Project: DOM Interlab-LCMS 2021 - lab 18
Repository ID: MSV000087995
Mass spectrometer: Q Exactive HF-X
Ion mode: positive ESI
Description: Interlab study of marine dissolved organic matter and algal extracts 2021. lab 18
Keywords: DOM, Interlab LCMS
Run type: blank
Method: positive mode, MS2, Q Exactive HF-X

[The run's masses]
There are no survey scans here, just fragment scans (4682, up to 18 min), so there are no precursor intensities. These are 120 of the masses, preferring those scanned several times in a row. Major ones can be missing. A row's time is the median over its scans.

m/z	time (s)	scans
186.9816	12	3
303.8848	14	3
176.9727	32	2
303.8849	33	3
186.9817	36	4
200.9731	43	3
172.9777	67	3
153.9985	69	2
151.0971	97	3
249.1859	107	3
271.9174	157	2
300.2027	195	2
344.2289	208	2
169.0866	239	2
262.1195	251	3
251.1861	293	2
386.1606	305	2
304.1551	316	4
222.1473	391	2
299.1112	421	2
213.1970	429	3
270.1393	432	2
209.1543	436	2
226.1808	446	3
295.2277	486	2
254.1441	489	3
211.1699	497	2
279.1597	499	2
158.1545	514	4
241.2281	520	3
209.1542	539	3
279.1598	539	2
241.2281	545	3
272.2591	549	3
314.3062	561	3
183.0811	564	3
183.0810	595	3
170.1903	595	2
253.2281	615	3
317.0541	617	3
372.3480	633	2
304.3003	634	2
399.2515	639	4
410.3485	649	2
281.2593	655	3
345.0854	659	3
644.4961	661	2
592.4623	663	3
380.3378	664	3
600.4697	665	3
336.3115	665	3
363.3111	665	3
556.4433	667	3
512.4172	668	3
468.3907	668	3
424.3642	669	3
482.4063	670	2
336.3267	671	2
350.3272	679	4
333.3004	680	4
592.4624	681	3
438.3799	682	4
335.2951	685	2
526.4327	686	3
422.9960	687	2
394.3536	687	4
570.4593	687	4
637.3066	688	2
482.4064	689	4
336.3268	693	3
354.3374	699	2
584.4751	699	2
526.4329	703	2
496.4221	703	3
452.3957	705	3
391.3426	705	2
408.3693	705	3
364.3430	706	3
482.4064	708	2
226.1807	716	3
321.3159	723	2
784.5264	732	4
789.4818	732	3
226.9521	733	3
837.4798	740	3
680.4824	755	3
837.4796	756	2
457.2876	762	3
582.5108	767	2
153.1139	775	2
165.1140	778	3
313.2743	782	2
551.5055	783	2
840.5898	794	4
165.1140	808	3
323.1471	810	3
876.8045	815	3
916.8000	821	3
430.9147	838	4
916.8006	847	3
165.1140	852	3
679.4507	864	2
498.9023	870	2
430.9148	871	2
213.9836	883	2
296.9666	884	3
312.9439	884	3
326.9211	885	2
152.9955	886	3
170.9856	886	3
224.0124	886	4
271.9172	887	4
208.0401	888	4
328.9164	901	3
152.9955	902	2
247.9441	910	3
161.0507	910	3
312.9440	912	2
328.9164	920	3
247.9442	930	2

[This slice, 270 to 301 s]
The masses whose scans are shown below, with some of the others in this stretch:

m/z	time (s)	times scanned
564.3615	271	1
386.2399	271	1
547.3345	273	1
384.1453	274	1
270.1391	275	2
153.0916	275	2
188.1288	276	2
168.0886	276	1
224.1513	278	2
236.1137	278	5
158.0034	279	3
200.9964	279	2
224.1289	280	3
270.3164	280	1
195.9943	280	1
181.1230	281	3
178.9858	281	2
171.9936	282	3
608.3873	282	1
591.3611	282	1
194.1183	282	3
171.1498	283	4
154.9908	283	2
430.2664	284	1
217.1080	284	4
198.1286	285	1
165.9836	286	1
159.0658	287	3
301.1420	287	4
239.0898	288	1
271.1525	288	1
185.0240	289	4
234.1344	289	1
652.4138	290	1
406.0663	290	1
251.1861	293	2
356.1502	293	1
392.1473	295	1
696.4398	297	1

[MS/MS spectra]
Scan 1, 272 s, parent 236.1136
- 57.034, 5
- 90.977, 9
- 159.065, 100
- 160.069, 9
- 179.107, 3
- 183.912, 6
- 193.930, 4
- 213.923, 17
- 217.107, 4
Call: [M+NH4]+ of C9H14O6; a weak lead is triacetin, CC(=O)OCC(COC(C)=O)OC(C)=O or something close to it.
Assigned peaks: 57.034 C3H5O+; 159.065 C7H11O4+ (C2H7NO2 lost)
Candidates for C9H14O6 [M+NH4]+, with the chance of each: triacetin, CC(=O)OCC(COC(C)=O)OC(C)=O, p=0.47; not listed, p=0.53

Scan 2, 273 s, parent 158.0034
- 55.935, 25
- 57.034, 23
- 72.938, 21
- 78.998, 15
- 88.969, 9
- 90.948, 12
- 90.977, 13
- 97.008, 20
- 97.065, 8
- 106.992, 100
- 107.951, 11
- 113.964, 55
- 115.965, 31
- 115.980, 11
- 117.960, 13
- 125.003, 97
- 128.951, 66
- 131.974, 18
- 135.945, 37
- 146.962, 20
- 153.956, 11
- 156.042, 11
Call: No annotation.

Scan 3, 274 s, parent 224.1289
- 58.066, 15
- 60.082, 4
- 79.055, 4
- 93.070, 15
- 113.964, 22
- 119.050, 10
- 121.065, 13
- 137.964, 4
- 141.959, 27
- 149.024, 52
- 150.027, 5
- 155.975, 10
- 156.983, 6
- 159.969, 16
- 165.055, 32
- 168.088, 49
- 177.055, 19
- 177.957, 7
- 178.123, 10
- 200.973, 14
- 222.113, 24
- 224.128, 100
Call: Best ion formula, uncertain: C12H18NO3+. This ion alone may not settle the call.

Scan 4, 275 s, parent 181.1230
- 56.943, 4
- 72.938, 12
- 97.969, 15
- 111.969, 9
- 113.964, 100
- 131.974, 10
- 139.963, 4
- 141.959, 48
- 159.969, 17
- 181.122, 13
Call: Likely inorganic or metal-containing ion.

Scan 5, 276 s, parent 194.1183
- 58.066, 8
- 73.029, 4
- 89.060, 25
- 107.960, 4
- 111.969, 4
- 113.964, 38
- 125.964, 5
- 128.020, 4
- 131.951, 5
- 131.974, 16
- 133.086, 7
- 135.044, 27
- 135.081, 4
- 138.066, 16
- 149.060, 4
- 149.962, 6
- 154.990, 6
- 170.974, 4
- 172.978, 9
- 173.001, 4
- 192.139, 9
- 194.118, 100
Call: Best ion formula, uncertain: C11H16NO2+.

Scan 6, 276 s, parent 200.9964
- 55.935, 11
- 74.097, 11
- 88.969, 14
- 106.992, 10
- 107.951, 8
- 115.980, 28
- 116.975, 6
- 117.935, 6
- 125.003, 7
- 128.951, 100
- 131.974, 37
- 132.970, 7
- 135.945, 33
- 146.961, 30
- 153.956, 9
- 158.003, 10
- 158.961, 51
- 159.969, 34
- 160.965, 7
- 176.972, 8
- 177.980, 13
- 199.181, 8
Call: Likely inorganic or metal-containing ion.

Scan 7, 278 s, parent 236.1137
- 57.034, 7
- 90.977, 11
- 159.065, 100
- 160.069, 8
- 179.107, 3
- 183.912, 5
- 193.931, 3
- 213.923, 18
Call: [M+NH4]+ of C9H14O6; a weak lead is triacetin, CC(=O)OCC(COC(C)=O)OC(C)=O or something close to it.
Assigned peaks: 57.034 C3H5O+; 159.065 C7H11O4+ (C2H7NO2 lost)
Candidates for C9H14O6 [M+NH4]+, with the chance of each: triacetin, CC(=O)OCC(COC(C)=O)OC(C)=O, p=0.46; not listed, p=0.54

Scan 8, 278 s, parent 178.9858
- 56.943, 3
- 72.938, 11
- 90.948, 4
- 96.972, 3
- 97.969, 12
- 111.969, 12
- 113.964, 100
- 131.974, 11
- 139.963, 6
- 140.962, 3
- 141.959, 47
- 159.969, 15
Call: Likely inorganic or metal-containing ion.

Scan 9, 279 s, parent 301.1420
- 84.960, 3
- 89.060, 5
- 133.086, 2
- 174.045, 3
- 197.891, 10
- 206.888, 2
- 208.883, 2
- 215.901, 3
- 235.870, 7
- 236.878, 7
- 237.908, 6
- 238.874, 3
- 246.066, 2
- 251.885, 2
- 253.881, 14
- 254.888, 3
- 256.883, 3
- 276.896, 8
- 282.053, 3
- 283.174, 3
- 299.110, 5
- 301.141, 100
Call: Best ion formula, uncertain: C16H22NaO4+. This spectrum alone may not be enough to confirm it.

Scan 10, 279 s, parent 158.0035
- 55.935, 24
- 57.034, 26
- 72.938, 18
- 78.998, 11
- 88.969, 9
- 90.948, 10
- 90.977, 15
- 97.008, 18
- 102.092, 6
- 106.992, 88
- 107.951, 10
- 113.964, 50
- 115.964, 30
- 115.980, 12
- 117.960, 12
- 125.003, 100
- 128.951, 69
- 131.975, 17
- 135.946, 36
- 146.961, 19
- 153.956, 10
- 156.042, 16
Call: Likely inorganic or metal-containing ion.

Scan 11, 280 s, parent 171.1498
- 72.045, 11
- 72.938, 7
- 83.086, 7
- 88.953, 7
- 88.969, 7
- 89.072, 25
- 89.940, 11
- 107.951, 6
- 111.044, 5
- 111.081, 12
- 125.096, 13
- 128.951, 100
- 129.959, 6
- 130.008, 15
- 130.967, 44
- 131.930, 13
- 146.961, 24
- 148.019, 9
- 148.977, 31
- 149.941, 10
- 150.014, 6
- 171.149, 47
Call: Best ion formula, uncertain: C9H19N2O+. This spectrum alone may not be enough to confirm it. Some main peaks are unassigned, so the spectrum may be mixed.

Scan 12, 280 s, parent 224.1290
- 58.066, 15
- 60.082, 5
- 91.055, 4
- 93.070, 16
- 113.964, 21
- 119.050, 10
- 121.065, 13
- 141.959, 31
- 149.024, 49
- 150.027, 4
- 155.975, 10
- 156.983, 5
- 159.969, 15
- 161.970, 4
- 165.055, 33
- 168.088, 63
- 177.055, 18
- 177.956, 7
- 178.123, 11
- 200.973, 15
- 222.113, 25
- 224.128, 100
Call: Best ion formula, uncertain: C12H18NO3+. This ion alone may not settle the call.

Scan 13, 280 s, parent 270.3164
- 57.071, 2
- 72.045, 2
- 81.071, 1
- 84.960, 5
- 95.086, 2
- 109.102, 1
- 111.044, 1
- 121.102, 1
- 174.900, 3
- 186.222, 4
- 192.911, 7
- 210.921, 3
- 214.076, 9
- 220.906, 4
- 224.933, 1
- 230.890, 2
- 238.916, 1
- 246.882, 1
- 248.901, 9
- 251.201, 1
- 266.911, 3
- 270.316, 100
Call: Best ion formula, uncertain: C18H40N+.

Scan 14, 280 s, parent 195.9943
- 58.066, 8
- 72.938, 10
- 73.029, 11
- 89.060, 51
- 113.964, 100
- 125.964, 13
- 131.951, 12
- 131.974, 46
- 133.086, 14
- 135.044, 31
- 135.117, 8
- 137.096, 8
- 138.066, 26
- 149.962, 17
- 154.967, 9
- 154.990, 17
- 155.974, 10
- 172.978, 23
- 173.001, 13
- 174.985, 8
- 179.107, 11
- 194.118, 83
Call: Not annotated.

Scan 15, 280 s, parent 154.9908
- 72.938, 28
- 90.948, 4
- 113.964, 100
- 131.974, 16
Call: Likely inorganic or metal-containing ion.

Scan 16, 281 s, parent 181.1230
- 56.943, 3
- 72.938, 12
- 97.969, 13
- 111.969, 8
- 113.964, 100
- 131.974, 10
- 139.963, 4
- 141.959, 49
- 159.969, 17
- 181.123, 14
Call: Likely inorganic or metal-containing ion.

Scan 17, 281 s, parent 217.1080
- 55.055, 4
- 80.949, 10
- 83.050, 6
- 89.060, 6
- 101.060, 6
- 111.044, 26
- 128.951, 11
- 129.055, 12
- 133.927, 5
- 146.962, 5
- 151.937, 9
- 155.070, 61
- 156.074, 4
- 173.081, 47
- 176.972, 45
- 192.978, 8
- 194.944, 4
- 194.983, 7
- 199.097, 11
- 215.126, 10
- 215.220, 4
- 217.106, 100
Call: Neutral losses: H2O to 199.097. Fragments with one fitting formula: 129.055 C6H9O3+, 111.044 C6H7O2+, 101.060 C5H9O2+, 89.060 C4H9O2+, 83.050 C5H7O+, 55.055 C4H7+.

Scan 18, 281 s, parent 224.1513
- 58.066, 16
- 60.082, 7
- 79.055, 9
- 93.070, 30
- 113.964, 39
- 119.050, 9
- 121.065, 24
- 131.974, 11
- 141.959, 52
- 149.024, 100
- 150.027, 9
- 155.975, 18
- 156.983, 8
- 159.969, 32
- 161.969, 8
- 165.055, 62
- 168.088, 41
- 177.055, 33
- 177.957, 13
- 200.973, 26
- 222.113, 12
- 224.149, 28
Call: Ion formula C10H18N5O+; adduct and structure open. This scan alone may not settle the call. Some main peaks are unassigned, so the spectrum may be mixed.

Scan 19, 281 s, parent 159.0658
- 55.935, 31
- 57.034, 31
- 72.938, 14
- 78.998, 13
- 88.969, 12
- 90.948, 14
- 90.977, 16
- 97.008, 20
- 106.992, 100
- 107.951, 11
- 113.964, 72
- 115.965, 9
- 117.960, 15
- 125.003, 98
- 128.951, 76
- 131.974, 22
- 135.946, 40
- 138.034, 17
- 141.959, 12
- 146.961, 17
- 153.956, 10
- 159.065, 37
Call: Ion formula C7H11O4+; adduct and structure open. Possibly formed in the source. Some main peaks are unassigned, so the spectrum may be mixed.

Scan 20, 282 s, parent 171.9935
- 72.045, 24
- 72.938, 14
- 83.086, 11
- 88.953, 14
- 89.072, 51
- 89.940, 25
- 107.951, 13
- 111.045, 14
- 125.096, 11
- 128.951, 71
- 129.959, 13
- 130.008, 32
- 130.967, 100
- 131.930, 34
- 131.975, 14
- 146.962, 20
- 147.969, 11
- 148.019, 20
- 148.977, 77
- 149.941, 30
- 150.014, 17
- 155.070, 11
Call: Reads as iron adduct ion (FeC4H8N2O2+).

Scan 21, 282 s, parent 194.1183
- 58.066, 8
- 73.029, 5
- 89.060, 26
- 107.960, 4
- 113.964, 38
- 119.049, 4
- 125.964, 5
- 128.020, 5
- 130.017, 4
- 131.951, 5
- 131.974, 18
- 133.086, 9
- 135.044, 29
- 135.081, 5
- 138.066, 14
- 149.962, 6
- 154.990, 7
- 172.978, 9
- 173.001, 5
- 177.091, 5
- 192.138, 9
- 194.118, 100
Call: Ion C11H16NO2+, likely [M+H]+ of C11H15NO2; structure open.

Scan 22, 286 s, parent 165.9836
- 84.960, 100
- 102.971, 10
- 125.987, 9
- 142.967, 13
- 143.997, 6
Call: Likely inorganic or metal-containing ion.

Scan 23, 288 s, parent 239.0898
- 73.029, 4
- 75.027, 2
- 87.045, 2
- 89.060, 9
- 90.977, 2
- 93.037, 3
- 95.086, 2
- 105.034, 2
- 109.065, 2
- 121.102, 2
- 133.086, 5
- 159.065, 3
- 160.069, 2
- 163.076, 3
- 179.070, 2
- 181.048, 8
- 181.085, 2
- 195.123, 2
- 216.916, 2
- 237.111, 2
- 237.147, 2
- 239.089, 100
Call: Best ion formula, uncertain: C10H16NaO5+.
Assigned peaks: 73.029 C3H5O2+; 87.045 C4H7O2+; 89.060 C4H9O2+; 95.086 C7H11+; 105.034 C7H5O+; 109.065 C7H9O+; 121.102 C9H13+; 133.086 C6H13O3+; 159.065 C7H11O4+ (C3H5NaO lost); 163.076 C10H11O2+; 181.048 C7H10NaO4+ (C3H6O lost); 181.085 C8H14NaO3+ (C2H2O2 lost); 239.089 precursor

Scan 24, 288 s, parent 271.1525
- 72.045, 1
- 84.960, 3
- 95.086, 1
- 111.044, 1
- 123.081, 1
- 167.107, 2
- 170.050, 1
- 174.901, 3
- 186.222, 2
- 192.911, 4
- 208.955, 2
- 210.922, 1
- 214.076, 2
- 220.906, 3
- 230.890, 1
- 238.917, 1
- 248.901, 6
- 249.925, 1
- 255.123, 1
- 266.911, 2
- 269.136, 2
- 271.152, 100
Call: Fragments with one fitting formula: 123.081 C8H11O+, 111.044 C6H7O2+, 95.086 C7H11+, 72.045 C3H6NO+.

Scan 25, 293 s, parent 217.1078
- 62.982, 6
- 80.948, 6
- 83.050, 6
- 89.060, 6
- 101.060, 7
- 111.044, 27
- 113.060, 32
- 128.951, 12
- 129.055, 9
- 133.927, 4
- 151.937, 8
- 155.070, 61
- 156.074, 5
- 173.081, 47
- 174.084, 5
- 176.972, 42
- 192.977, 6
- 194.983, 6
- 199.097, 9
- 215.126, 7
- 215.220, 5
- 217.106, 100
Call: Neutral losses: H2O to 199.097. Fragments with one fitting formula: 129.055 C6H9O3+, 113.060 C6H9O2+, 111.044 C6H7O2+, 101.060 C5H9O2+, 89.060 C4H9O2+, 83.050 C5H7O+.

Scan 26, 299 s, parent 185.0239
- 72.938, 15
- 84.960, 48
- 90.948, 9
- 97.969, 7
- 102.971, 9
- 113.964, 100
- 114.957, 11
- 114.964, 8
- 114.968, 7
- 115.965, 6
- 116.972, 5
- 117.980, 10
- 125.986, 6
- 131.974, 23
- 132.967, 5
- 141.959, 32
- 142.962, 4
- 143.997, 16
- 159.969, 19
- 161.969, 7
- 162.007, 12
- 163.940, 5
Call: Likely inorganic or metal-containing ion.

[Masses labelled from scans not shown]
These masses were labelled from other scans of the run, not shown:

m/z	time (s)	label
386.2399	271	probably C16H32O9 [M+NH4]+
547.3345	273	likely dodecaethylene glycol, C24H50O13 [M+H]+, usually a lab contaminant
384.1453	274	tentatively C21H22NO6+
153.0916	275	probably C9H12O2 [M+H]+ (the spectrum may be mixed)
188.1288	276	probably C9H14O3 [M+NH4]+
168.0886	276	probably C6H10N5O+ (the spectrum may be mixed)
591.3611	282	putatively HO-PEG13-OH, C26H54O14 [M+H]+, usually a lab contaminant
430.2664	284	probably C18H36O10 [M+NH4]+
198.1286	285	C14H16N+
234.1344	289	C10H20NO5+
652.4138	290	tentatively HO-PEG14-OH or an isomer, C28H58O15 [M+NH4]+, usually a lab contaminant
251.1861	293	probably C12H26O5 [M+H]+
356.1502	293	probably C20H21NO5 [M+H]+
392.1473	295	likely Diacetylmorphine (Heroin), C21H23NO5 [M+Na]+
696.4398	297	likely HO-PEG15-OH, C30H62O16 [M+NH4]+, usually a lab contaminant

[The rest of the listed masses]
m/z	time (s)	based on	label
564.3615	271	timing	probably [M+NH4]+ of the molecule that gives 547.3345 (likely dodecaethylene glycol), usually a lab contaminant
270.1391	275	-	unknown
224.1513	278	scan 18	probably C10H18N5O+ (the spectrum may be mixed)
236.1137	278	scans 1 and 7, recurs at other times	tentatively triacetin or an isomer, C9H14O6 [M+NH4]+ (perhaps background, or a peak's tail)
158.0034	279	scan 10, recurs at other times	probably an inorganic or metal-containing ion (perhaps background, or a peak's tail)
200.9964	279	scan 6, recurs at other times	probably an inorganic or metal-containing ion (perhaps background, or a peak's tail)
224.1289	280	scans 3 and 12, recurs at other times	tentatively C12H18NO3+ (perhaps background, or a peak's tail)
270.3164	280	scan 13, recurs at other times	tentatively C18H40N+ (perhaps background, or a peak's tail)
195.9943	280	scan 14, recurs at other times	unknown (perhaps background, or a peak's tail)
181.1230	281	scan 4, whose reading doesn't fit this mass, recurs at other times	unknown (perhaps background, or a peak's tail)
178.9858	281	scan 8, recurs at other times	probably an inorganic or metal-containing ion (perhaps background, or a peak's tail)
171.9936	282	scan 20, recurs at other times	probably an iron adduct ion (perhaps background, or a peak's tail)
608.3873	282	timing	probably [M+NH4]+ of the molecule that gives 591.3611 (putatively HO-PEG13-OH), usually a lab contaminant
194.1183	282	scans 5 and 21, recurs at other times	probably C11H15NO2 [M+H]+ (perhaps background, or a peak's tail)
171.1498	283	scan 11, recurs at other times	tentatively C9H19N2O+ (the spectrum may be mixed) (perhaps background, or a peak's tail)
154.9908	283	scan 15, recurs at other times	probably an inorganic or metal-containing ion (perhaps background, or a peak's tail)
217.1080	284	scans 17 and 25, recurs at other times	unknown (perhaps background, or a peak's tail)
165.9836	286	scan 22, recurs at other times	probably an inorganic or metal-containing ion (perhaps background, or a peak's tail)
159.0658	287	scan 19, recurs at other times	probably C7H11O4+ (the spectrum may be mixed) (perhaps background, or a peak's tail)
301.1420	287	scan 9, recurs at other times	tentatively C16H22NaO4+ (perhaps background, or a peak's tail)
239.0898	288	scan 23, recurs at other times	tentatively C10H16NaO5+ (perhaps background, or a peak's tail)
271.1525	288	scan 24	unknown
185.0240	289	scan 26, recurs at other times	probably an inorganic or metal-containing ion (perhaps background, or a peak's tail)
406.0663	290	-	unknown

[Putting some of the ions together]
- At 273 s, 2 masses probably come from one molecule, likely dodecaethylene glycol (C24H50O13), usually a lab contaminant: 547.3345 [M+H]+ and 564.3615 [M+NH4]+.
- At 282 s, 2 masses probably come from one molecule, putatively HO-PEG13-OH (C26H54O14), usually a lab contaminant: 591.3611 [M+H]+ and 608.3873 [M+NH4]+.